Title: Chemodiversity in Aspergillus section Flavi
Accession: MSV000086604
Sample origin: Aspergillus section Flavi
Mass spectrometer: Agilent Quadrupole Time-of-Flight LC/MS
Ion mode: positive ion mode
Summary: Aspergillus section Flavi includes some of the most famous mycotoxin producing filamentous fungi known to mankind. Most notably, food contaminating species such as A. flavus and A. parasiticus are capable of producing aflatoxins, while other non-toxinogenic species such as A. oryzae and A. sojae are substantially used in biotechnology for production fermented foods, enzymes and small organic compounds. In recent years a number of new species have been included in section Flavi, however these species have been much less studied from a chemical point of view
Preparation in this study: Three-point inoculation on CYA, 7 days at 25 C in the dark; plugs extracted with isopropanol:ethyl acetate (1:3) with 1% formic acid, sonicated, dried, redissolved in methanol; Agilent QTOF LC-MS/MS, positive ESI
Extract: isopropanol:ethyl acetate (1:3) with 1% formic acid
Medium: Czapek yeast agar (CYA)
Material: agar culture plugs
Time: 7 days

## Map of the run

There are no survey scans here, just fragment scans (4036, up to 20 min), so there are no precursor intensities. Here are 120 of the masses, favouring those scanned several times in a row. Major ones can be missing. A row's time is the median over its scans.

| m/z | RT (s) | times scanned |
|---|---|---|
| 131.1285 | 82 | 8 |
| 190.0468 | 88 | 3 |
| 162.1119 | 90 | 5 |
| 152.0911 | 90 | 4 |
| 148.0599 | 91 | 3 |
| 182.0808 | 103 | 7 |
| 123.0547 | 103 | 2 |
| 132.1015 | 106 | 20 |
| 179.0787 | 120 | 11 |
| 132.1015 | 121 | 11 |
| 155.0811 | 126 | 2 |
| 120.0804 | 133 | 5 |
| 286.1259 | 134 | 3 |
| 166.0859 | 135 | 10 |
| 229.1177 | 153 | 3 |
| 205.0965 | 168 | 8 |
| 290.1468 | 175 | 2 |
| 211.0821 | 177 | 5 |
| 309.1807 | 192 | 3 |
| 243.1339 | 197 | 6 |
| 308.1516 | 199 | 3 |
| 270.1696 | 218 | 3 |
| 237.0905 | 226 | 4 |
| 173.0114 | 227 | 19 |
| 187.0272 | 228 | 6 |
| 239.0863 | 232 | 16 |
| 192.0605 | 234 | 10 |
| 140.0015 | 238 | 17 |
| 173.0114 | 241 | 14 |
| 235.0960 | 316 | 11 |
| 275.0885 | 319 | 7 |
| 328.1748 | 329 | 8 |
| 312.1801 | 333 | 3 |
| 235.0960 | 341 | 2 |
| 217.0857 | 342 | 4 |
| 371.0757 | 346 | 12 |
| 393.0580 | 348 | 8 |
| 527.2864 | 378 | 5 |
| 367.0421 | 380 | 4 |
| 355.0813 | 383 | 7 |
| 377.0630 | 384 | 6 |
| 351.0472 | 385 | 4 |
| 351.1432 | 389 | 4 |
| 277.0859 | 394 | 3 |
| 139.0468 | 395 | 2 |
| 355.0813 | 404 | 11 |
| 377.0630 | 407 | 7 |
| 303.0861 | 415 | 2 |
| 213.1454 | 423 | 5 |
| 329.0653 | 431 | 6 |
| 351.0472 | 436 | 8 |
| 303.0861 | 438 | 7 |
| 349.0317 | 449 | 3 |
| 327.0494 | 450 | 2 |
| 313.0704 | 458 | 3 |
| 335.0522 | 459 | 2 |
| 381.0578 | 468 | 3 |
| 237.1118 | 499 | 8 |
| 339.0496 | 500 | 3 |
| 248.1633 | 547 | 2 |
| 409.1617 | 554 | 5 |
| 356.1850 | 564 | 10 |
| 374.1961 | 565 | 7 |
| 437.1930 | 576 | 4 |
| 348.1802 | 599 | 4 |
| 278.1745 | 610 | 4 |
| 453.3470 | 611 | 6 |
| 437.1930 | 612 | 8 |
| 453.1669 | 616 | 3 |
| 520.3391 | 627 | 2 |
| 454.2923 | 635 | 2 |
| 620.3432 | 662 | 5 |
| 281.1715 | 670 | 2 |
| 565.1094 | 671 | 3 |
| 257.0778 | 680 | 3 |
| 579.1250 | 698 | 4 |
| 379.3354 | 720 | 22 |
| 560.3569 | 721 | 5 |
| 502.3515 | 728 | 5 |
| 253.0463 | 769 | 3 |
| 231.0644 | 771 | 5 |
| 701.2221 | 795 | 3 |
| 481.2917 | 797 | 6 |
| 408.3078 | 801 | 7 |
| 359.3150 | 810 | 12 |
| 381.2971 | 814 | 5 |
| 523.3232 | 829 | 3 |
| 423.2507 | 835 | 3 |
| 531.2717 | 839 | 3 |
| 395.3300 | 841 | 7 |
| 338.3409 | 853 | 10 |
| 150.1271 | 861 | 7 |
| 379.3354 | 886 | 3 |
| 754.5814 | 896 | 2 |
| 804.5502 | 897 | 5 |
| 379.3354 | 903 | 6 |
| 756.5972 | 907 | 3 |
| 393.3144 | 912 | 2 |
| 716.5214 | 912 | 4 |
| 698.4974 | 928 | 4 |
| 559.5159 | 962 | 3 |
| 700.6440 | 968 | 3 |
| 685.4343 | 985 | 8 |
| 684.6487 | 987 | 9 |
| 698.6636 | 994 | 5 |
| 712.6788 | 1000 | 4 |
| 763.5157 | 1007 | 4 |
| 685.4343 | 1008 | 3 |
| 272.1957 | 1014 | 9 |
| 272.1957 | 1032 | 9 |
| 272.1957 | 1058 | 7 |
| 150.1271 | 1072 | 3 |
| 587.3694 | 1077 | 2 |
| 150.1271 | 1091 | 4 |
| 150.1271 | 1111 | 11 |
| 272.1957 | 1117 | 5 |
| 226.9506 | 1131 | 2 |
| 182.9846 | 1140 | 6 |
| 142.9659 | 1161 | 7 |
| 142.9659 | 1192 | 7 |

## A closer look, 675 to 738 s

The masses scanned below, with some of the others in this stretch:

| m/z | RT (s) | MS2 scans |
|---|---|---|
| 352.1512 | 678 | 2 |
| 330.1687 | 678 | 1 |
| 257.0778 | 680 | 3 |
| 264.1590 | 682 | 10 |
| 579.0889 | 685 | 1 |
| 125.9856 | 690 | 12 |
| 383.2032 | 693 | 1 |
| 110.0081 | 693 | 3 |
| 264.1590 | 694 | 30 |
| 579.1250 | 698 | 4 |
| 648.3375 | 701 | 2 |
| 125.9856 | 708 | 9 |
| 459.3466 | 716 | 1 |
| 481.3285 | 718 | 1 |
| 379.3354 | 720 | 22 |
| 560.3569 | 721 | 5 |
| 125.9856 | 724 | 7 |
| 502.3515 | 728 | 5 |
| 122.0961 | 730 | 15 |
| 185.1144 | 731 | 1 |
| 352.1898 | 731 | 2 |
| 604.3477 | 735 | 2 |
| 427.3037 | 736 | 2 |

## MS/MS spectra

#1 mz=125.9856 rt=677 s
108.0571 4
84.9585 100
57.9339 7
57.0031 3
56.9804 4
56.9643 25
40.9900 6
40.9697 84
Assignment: Reads as inorganic or metal-containing ion.

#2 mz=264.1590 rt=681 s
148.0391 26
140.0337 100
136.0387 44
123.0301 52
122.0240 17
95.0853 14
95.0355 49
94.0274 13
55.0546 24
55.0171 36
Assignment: Likely formula C15H21NO3 ([M+H]+, ion C15H22NO3+).
Annotated peaks: m/z 55.0171 C3H3O+ | m/z 55.0546 C4H7+ | m/z 95.0355 C5H5NO+• | m/z 95.0853 C7H11+ | m/z 122.0240 C6H4NO2+ | m/z 136.0387 C7H6NO2+ | m/z 140.0337 C6H6NO3+ | m/z 148.0391 C8H6NO2+
Chance of each structure for C15H21NO3 [M+H]+: 48% Pyridoxatin, C=CC1CC(C)CC(C)C1c1c(O)ccn(O)c1=O | 6% C=C(C)C1CCC(C)CC1c1c(O)ccn(O)c1=O | 6% CC1CCC2C(C1)c1c(ccn(O)c1=O)OC2(C)C | 40% none of these

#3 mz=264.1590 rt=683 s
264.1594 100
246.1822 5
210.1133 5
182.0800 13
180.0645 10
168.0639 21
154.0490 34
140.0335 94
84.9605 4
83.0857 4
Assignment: Likely formula C15H21NO3 ([M+H]+, ion C15H22NO3+).
Annotated peaks: m/z 83.0857 C6H11+ | m/z 140.0335 C6H6NO3+ | m/z 154.0490 C7H8NO3+ | m/z 180.0645 C9H10NO3+ loss of C6H12 | m/z 182.0800 C9H12NO3+ loss of C6H10 | m/z 210.1133 C11H16NO3+ loss of C4H6 | m/z 264.1594 precursor
Chance of each structure for C15H21NO3 [M+H]+: 38% Pyridoxatin, C=CC1CC(C)CC(C)C1c1c(O)ccn(O)c1=O | 11% CC1CCC2C(C1)c1c(ccn(O)c1=O)OC2(C)C | 7% C=C(C)C1CCC(C)CC1c1c(O)ccn(O)c1=O | 5% CC1CC(C)C2c3c(ccn(O)c3=O)OC(C)C2C1 (in silico) | 39% none of these

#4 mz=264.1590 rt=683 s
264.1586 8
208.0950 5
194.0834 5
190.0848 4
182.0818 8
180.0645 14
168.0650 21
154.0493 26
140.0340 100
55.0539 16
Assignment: Likely formula C15H21NO3 ([M+H]+, ion C15H22NO3+).
Annotated peaks: m/z 55.0539 C4H7+ | m/z 140.0340 C6H6NO3+ | m/z 154.0493 C7H8NO3+ | m/z 168.0650 C8H10NO3+ loss of C7H12 | m/z 180.0645 C9H10NO3+ loss of C6H12 | m/z 182.0818 C9H12NO3+ loss of C6H10 | m/z 264.1586 precursor
Chance of each structure for C15H21NO3 [M+H]+: 38% Pyridoxatin, C=CC1CC(C)CC(C)C1c1c(O)ccn(O)c1=O | 11% CC1CCC2C(C1)c1c(ccn(O)c1=O)OC2(C)C | 7% C=C(C)C1CCC(C)CC1c1c(O)ccn(O)c1=O | 5% CC1CC(C)C2c3c(ccn(O)c3=O)OC(C)C2C1 (in silico) | 39% none of these

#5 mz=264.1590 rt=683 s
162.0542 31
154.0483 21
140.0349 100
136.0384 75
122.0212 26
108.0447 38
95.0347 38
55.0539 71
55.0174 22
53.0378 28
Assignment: Likely formula C15H21NO3 ([M+H]+, ion C15H22NO3+).
Annotated peaks: m/z 53.0378 C4H5+ | m/z 55.0174 C3H3O+ | m/z 55.0539 C4H7+ | m/z 108.0447 C6H6NO+ | m/z 136.0384 C7H6NO2+ | m/z 140.0349 C6H6NO3+ | m/z 162.0542 C9H8NO2+
Chance of each structure for C15H21NO3 [M+H]+: 48% Pyridoxatin, C=CC1CC(C)CC(C)C1c1c(O)ccn(O)c1=O | 6% C=C(C)C1CCC(C)CC1c1c(O)ccn(O)c1=O | 6% CC1CCC2C(C1)c1c(ccn(O)c1=O)OC2(C)C | 40% none of these

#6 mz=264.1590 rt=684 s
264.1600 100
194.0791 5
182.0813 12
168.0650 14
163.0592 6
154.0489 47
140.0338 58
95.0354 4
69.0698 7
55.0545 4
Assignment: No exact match. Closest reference: 2-hydroxy-6,6a,8,10-tetramethyl-6,7,8,9,10,10a-hexahydroisochromeno[4,3-c]pyridin-1-one, CC1CC(C)C2c3c(ccn(O)c3=O)OC(C)C2(C)C1 ([M+H]+ 278.1751), shifted by -14.0157 (-CH2). (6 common, 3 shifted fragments) Ion C15H22NO3+, neutral C15H21NO3. Likely change: one CH2 fewer (demethylated form or lower homolog). The link is tentative.
Annotated peaks: m/z 140.0338 C6H6NO3+ | m/z 154.0489 C7H8NO3+ | m/z 168.0650 C8H10NO3+ loss of C7H12 | m/z 182.0813 C9H12NO3+ loss of C6H10 | m/z 264.1600 precursor

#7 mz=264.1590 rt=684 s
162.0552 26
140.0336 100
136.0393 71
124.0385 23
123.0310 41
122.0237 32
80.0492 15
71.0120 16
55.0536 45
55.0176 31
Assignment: Likely formula C15H21NO3 ([M+H]+, ion C15H22NO3+).
Annotated peaks: m/z 55.0176 C3H3O+ | m/z 55.0536 C4H7+ | m/z 71.0120 C3H3O2+ | m/z 80.0492 C5H6N+ | m/z 122.0237 C6H4NO2+ | m/z 123.0310 C6H5NO2+• | m/z 124.0385 C6H6NO2+ | m/z 136.0393 C7H6NO2+ | m/z 140.0336 C6H6NO3+ | m/z 162.0552 C9H8NO2+
Chance of each structure for C15H21NO3 [M+H]+: 48% Pyridoxatin, C=CC1CC(C)CC(C)C1c1c(O)ccn(O)c1=O | 6% C=C(C)C1CCC(C)CC1c1c(O)ccn(O)c1=O | 6% CC1CCC2C(C1)c1c(ccn(O)c1=O)OC2(C)C | 40% none of these

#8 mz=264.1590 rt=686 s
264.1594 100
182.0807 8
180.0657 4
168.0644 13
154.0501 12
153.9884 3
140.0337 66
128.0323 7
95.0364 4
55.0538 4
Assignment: Likely formula C15H21NO3 ([M+H]+, ion C15H22NO3+).
Annotated peaks: m/z 55.0538 C4H7+ | m/z 140.0337 C6H6NO3+ | m/z 154.0501 C7H8NO3+ | m/z 168.0644 C8H10NO3+ loss of C7H12 | m/z 180.0657 C9H10NO3+ loss of C6H12 | m/z 182.0807 C9H12NO3+ loss of C6H10 | m/z 264.1594 precursor
Chance of each structure for C15H21NO3 [M+H]+: 38% Pyridoxatin, C=CC1CC(C)CC(C)C1c1c(O)ccn(O)c1=O | 11% CC1CCC2C(C1)c1c(ccn(O)c1=O)OC2(C)C | 7% C=C(C)C1CCC(C)CC1c1c(O)ccn(O)c1=O | 5% CC1CC(C)C2c3c(ccn(O)c3=O)OC(C)C2C1 (in silico) | 39% none of these

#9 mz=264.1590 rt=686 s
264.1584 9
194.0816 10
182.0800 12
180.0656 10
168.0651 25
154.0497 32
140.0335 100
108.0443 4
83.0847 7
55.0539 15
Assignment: Ion formula C15H22NO3+; adduct and structure open.
Annotated peaks: m/z 55.0539 C4H7+ | m/z 83.0847 C6H11+ | m/z 108.0443 C6H6NO+ | m/z 140.0335 C6H6NO3+ | m/z 154.0497 C7H8NO3+ | m/z 168.0651 C8H10NO3+ loss of C7H12 | m/z 180.0656 C9H10NO3+ loss of C6H12 | m/z 182.0800 C9H12NO3+ loss of C6H10 | m/z 194.0816 C10H12NO3+ loss of C5H10 | m/z 264.1584 precursor

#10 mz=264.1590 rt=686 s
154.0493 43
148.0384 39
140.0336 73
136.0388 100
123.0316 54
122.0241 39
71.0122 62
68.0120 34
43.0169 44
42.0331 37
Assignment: Likely formula C15H21NO3 ([M+H]+, ion C15H22NO3+).
Annotated peaks: m/z 42.0331 C2H4N+ | m/z 43.0169 C2H3O+ | m/z 71.0122 C3H3O2+ | m/z 122.0241 C6H4NO2+ | m/z 123.0316 C6H5NO2+• | m/z 136.0388 C7H6NO2+ | m/z 140.0336 C6H6NO3+ | m/z 148.0384 C8H6NO2+ | m/z 154.0493 C7H8NO3+
Chance of each structure for C15H21NO3 [M+H]+: 48% Pyridoxatin, C=CC1CC(C)CC(C)C1c1c(O)ccn(O)c1=O | 6% C=C(C)C1CCC(C)CC1c1c(O)ccn(O)c1=O | 6% CC1CCC2C(C1)c1c(ccn(O)c1=O)OC2(C)C | 40% none of these

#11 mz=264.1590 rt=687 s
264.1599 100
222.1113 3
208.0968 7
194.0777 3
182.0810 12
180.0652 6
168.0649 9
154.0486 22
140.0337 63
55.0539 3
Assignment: Likely formula C15H21NO3 ([M+H]+, ion C15H22NO3+).
Annotated peaks: m/z 55.0539 C4H7+ | m/z 140.0337 C6H6NO3+ | m/z 168.0649 C8H10NO3+ loss of C7H12 | m/z 180.0652 C9H10NO3+ loss of C6H12 | m/z 182.0810 C9H12NO3+ loss of C6H10 | m/z 208.0968 C11H14NO3+ loss of C4H8 | m/z 222.1113 C12H16NO3+ loss of C3H6 | m/z 264.1599 precursor
Chance of each structure for C15H21NO3 [M+H]+: 38% Pyridoxatin, C=CC1CC(C)CC(C)C1c1c(O)ccn(O)c1=O | 11% CC1CCC2C(C1)c1c(ccn(O)c1=O)OC2(C)C | 7% C=C(C)C1CCC(C)CC1c1c(O)ccn(O)c1=O | 5% CC1CC(C)C2c3c(ccn(O)c3=O)OC(C)C2C1 (in silico) | 39% none of these

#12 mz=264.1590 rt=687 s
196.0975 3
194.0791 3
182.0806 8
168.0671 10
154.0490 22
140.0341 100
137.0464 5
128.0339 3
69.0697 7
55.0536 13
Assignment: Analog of 2-hydroxy-6,6a,8,10-tetramethyl-6,7,8,9,10,10a-hexahydroisochromeno[4,3-c]pyridin-1-one (CC1CC(C)C2c3c(ccn(O)c3=O)OC(C)C2(C)C1); mass difference -14.0157, -CH2. 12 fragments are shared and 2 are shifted. Likely C15H21NO3, observed as [M+H]+. The link is tentative.
Annotated peaks: m/z 140.0341 C6H6NO3+ | m/z 154.0490 C7H8NO3+ | m/z 182.0806 C9H12NO3+ loss of C6H10 | m/z 196.0975 C10H14NO3+ loss of C5H8

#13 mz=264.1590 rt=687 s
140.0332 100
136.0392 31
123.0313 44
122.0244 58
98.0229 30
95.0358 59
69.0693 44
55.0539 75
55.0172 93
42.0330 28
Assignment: Likely formula C15H21NO3 ([M+H]+, ion C15H22NO3+).
Annotated peaks: m/z 42.0330 C2H4N+ | m/z 55.0172 C3H3O+ | m/z 55.0539 C4H7+ | m/z 69.0693 C5H9+ | m/z 95.0358 C5H5NO+• | m/z 98.0229 C4H4NO2+ | m/z 122.0244 C6H4NO2+ | m/z 123.0313 C6H5NO2+• | m/z 136.0392 C7H6NO2+ | m/z 140.0332 C6H6NO3+
Chance of each structure for C15H21NO3 [M+H]+: 48% Pyridoxatin, C=CC1CC(C)CC(C)C1c1c(O)ccn(O)c1=O | 6% C=C(C)C1CCC(C)CC1c1c(O)ccn(O)c1=O | 6% CC1CCC2C(C1)c1c(ccn(O)c1=O)OC2(C)C | 40% none of these

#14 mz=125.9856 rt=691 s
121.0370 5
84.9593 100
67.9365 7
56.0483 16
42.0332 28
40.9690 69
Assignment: Reads as inorganic or metal-containing ion.

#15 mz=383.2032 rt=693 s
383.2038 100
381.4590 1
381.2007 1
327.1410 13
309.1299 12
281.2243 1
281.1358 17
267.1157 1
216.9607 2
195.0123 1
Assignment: Tentatively Tributyl citrate, CCCCOC(=O)CC(O)(CC(=O)OCCCC)C(=O)OCCCC (C18H32O7, [M+Na]+).
Annotated peaks: m/z 281.1358 C13H22NaO5+ | m/z 309.1299 C14H22NaO6+ loss of C4H10O | m/z 327.1410 C14H24NaO7+ loss of C4H8
Chance of each structure for C18H32O7 [M+Na]+: 64% Tributyl citrate, CCCCOC(=O)CC(O)(CC(=O)OCCCC)C(=O)OCCCC | 36% none of these

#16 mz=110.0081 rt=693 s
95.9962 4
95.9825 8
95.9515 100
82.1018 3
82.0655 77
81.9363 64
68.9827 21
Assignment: Reads as inorganic or metal-containing ion.

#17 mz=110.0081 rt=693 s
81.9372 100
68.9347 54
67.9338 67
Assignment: Reads as inorganic or metal-containing ion. This scan alone may not settle the call.

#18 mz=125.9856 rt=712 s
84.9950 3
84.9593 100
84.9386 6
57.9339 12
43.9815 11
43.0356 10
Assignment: Reads as inorganic or metal-containing ion.

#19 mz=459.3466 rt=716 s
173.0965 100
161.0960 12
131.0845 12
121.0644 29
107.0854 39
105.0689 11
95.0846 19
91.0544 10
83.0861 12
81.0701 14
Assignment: Likely formula C29H46O4 ([M+H]+, ion C29H47O4+).
Annotated peaks: m/z 81.0701 C6H9+ | m/z 83.0861 C6H11+ | m/z 91.0544 C7H7+ | m/z 95.0846 C7H11+ | m/z 105.0689 C8H9+ | m/z 107.0854 C8H11+ | m/z 121.0644 C8H9O+ | m/z 131.0845 C10H11+ | m/z 161.0960 C11H13O+ | m/z 173.0965 C12H13O+

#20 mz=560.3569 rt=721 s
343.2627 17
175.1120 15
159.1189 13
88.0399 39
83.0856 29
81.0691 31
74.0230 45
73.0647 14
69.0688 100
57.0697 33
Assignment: Tentative composition C32H50NO7+. This scan alone may not settle the call.
Annotated peaks: m/z 57.0697 C4H9+ | m/z 69.0688 C5H9+ | m/z 73.0647 C4H9O+ | m/z 74.0230 C2H4NO2+ | m/z 81.0691 C6H9+ | m/z 83.0856 C6H11+ | m/z 88.0399 C3H6NO2+ | m/z 175.1120 C12H15O+ | m/z 343.2627 C23H35O2+

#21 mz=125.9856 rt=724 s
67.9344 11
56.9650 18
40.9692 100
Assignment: Reads as inorganic or metal-containing ion.

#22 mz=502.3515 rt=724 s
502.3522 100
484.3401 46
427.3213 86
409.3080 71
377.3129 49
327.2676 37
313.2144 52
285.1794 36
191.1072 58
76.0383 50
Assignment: Ion formula C30H48NO5+; adduct and structure open.
Annotated peaks: m/z 76.0383 C2H6NO2+ | m/z 191.1072 C12H15O2+ | m/z 313.2144 C21H29O2+ | m/z 327.2676 C23H35O+ | m/z 409.3080 C28H41O2+ loss of C2H7NO3 | m/z 427.3213 C28H43O3+ loss of C2H5NO2 | m/z 484.3401 C30H46NO4+ loss of H2O | m/z 502.3522 precursor

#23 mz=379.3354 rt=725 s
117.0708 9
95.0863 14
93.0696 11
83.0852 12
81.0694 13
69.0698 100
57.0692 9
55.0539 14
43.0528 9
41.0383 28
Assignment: Ion formula C28H43+; adduct and structure open. Class: Steroids and steroid derivatives. This scan alone may not settle the call.
Annotated peaks: m/z 41.0383 C3H5+ | m/z 55.0539 C4H7+ | m/z 57.0692 C4H9+ | m/z 69.0698 C5H9+ | m/z 81.0694 C6H9+ | m/z 83.0852 C6H11+ | m/z 93.0696 C7H9+ | m/z 95.0863 C7H11+
Chance of each structure: 23% Ergosterol, CC(C)C(C)C=CC(C)C1CCC2C3=CC=C4CC(O)CCC4(C)C3CCC21C as [M+H-H2O]+ | 7% CC(C)C(C)C=CC(C)C1CCC2C3C(O)C=C4CC(O)CCC4(C)C3CCC12C as [M+H-2H2O]+ | 4% CC1=C(C=CC2=CCCC3(C)C2CCC3C(C)C=CC(C)C(C)C)CC(O)CC1 as [M+H-H2O]+ | 3% ergosta-7,22-diene-3beta,6beta-diol, CC(C)C(C)C=CC(C)C1CCC2C3=CC(O)C4CC(O)CCC4(C)C3CCC21C as [M+H-2H2O]+ | 63% none of these

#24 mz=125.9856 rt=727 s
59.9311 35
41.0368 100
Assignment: Reads as inorganic or metal-containing ion. This scan alone may not settle the call.

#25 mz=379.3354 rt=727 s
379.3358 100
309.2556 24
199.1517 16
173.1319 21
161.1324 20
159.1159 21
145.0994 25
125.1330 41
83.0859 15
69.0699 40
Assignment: Tentative composition C28H43+.
Annotated peaks: m/z 69.0699 C5H9+ | m/z 83.0859 C6H11+ | m/z 125.1330 C9H17+ | m/z 159.1159 C12H15+ | m/z 161.1324 C12H17+ | m/z 173.1319 C13H17+ | m/z 309.2556 C23H33+ loss of C5H10 | m/z 379.3358 precursor
Chance of each structure for C28H44O [M+H-H2O]+: 26% Ergosterol, CC(C)C(C)C=CC(C)C1CCC2C3=CC=C4CC(O)CCC4(C)C3CCC21C | 4% CC(C)C(C)C=CC(C)C1CCC2C3=C(CCC21C)C1(C)CCC(O)CC1C=C3 | 4% ergosta-5,7,24(28)-trien-3beta-ol, C=C(CCC(C)C1CCC2C3=CC=C4CC(O)CCC4(C)C3CCC21C)C(C)C | 66% none of these

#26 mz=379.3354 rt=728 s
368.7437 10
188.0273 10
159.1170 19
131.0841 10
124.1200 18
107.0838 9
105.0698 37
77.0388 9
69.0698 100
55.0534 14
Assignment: Tentative composition C28H43+.
Annotated peaks: m/z 55.0534 C4H7+ | m/z 69.0698 C5H9+ | m/z 77.0388 C6H5+ | m/z 105.0698 C8H9+ | m/z 159.1170 C12H15+

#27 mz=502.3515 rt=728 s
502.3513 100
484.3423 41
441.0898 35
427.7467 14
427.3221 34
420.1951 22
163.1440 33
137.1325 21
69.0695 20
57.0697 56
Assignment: Tentative composition C30H48NO5+.
Annotated peaks: m/z 57.0697 C4H9+ | m/z 69.0695 C5H9+ | m/z 137.1325 C10H17+ | m/z 427.3221 C28H43O3+ loss of C2H5NO2 | m/z 484.3423 C30H46NO4+ loss of H2O | m/z 502.3513 precursor

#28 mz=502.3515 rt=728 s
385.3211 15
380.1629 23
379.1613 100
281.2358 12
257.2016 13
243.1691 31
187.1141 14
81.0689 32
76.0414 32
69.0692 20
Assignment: Tentative composition C30H48NO5+. This scan alone may not settle the call. Much of the strong signal is not assigned to this ion.

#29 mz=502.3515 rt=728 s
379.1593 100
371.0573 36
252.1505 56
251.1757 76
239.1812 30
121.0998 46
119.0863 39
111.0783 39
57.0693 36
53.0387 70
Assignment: Tentative composition C30H48NO5+. This scan alone may not settle the call. Much of the strong signal is not assigned to this ion.

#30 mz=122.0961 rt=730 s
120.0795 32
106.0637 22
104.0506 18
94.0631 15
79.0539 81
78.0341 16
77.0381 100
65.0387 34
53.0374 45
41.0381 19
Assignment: Likely formula C8H11N ([M+H]+, ion C8H12N+). This scan alone may not settle the call.
Annotated peaks: m/z 41.0381 C3H5+ loss of C5H7N | m/z 65.0387 C5H5+ loss of C3H7N | m/z 77.0381 C6H5+ loss of C2H7N | m/z 78.0341 C5H4N+ loss of C3H8 | m/z 79.0539 C6H7+ loss of C2H5N
Chance of each structure for C8H11N [M+H]+: 28% 2,4,6-Trimethylpyridine, Cc1cc(C)nc(C)c1 | 8% 2,3,5-Trimethylpyridine, Cc1cnc(C)c(C)c1 | 8% 2,3,6-trimethylpyridine, Cc1ccc(C)c(C)n1 | 3% 2,4,5-trimethylpyridine, Cc1cc(C)c(C)cn1 | 53% none of these

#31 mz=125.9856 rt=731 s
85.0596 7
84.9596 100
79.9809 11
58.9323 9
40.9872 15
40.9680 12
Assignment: Reads as inorganic or metal-containing ion.

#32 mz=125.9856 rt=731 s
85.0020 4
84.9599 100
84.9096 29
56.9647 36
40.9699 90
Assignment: Reads as inorganic or metal-containing ion.

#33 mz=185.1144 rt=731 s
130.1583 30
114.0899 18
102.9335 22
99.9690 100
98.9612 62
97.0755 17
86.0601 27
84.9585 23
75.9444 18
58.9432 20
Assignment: Reads as inorganic or metal-containing ion. This scan alone may not settle the call.

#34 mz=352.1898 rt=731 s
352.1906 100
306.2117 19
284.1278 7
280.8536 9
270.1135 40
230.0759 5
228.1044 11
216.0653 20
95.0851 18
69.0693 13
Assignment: Tentative composition C22H26NO3+.
Annotated peaks: m/z 69.0693 C5H9+ | m/z 95.0851 C7H11+ | m/z 216.0653 C12H10NO3+ | m/z 270.1135 C16H16NO3+ loss of C6H10 | m/z 284.1278 C17H18NO3+ loss of C5H8 | m/z 352.1906 precursor
Chance of each structure for C22H25NO3 [M+H]+: 13% Leporin B, CC=CC1Oc2c(-c3ccccc3)cn(O)c(=O)c2C2C(C)CCCC12 | 3% C=C(C)C1CCC(C)=CC1c1c(O)cc(-c2ccc(=O)n(C)c2)cc1O | 84% none of these

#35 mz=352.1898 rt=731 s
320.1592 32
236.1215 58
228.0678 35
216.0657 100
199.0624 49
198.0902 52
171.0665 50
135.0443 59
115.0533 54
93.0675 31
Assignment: Tentative composition C22H26NO3+.

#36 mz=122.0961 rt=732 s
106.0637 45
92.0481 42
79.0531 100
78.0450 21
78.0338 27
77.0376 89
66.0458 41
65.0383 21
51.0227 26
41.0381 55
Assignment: Likely formula C8H11N ([M+H]+, ion C8H12N+).
Annotated peaks: m/z 41.0381 C3H5+ loss of C5H7N | m/z 51.0227 C4H3+ loss of C4H9N | m/z 65.0383 C5H5+ loss of C3H7N | m/z 77.0376 C6H5+ loss of C2H7N | m/z 78.0338 C5H4N+ loss of C3H8
Chance of each structure for C8H11N [M+H]+: 28% 2,4,6-Trimethylpyridine, Cc1cc(C)nc(C)c1 | 6% 2,3,6-trimethylpyridine, Cc1ccc(C)c(C)n1 | 4% 2,3,5-Trimethylpyridine, Cc1cnc(C)c(C)c1 | 62% none of these

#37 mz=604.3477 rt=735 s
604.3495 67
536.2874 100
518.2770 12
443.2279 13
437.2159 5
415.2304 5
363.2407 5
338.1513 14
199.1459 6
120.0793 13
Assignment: Tentative composition C34H46N5O5+.
Annotated peaks: m/z 437.2159 C24H29N4O4+ | m/z 443.2279 C23H31N4O5+ | m/z 536.2874 C29H38N5O5+ loss of C5H8 | m/z 604.3495 precursor
Chance of each structure for C34H45N5O5 [M+H]+: 19% Nidulanin A, C=CC(C)(C)Nc1ccccc1C(=O)CC1NC(=O)C(C(C)C)NC(=O)C(C(C)C)NC(=O)C(Cc2ccccc2)NC1=O | 3% C=CC(C)(C)Nc1ccccc1C(=O)CC1NC(=O)C(Cc2ccccc2)NC(=O)C(C(C)C)NC(=O)C(C(C)C)NC1=O | 78% none of these

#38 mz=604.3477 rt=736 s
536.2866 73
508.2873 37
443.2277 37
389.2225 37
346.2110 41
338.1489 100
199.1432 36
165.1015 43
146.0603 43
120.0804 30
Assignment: Tentative composition C34H46N5O5+.
Annotated peaks: m/z 120.0804 C8H10N+ | m/z 146.0603 C9H8NO+ | m/z 165.1015 C9H13N2O+ | m/z 199.1432 C10H19N2O2+ | m/z 338.1489 C19H20N3O3+ | m/z 346.2110 C19H28N3O3+ | m/z 389.2225 C25H29N2O2+ | m/z 443.2277 C23H31N4O5+ | m/z 536.2866 C29H38N5O5+ loss of C5H8
Chance of each structure for C34H45N5O5 [M+H]+: 15% Nidulanin A, C=CC(C)(C)Nc1ccccc1C(=O)CC1NC(=O)C(C(C)C)NC(=O)C(C(C)C)NC(=O)C(Cc2ccccc2)NC1=O | 85% none of these

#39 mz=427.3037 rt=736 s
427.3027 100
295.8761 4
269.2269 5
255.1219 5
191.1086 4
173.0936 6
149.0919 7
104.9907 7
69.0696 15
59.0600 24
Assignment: By mass alone: 149.0919 C5H13N2O3+, 69.0696 C5H9+, 59.0600 C2H7N2+. Formula: undetermined. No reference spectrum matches.

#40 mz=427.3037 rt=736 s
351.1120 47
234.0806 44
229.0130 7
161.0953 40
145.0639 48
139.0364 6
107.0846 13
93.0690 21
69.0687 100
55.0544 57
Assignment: By mass alone: 107.0846 C8H11+, 93.0690 C7H9+, 55.0544 C4H7+. Formula: undetermined. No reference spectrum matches.

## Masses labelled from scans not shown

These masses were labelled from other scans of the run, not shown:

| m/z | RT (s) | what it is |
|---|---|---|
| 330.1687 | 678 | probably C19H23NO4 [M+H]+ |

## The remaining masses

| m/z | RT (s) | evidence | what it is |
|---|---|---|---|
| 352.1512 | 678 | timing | probably [M+Na]+ of the molecule that gives 330.1687 (C19H23NO4) |
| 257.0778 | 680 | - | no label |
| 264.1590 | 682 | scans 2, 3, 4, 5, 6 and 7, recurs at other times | probably C15H21NO3 [M+H]+ (perhaps background, or a peak's tail) |
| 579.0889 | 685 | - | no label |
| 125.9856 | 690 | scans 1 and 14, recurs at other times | probably an inorganic or metal-containing ion (perhaps background, or a peak's tail) |
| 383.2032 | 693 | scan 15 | tentatively Tributyl citrate, C18H32O7 [M+Na]+, usually a lab contaminant |
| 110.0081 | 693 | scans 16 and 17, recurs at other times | probably an inorganic or metal-containing ion (perhaps background, or a peak's tail) |
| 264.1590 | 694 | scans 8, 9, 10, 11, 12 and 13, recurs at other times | probably C15H21NO3 [M+H]+ (perhaps background, or a peak's tail) |
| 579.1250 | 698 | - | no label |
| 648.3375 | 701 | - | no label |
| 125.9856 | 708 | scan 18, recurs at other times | probably an inorganic or metal-containing ion (perhaps background, or a peak's tail) |
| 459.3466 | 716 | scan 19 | probably C29H46O4 [M+H]+ |
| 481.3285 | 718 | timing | probably [M+Na]+ of the molecule that gives 459.3466 (C29H46O4) |
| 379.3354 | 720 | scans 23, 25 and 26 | probably C28H43+ |
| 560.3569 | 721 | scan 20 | tentatively C32H50NO7+ |
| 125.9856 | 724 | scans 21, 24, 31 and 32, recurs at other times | probably an inorganic or metal-containing ion (perhaps background, or a peak's tail) |
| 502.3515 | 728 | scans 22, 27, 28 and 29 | C30H48NO5+ |
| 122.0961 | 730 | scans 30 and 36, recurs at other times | probably C8H11N [M+H]+ (perhaps background, or a peak's tail) |
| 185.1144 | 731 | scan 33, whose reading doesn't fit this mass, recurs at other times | no label (perhaps background, or a peak's tail) |
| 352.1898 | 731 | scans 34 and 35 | tentatively C22H26NO3+ |
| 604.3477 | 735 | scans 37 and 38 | tentatively C34H46N5O5+ |
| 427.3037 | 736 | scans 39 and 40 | no label |

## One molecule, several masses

- At 678 s, 2 masses probably come from one molecule, C19H23NO4: 330.1687 [M+H]+ and 352.1512 [M+Na]+.
- At 716 s, 2 masses probably come from one molecule, C29H46O4: 459.3466 [M+H]+ and 481.3285 [M+Na]+.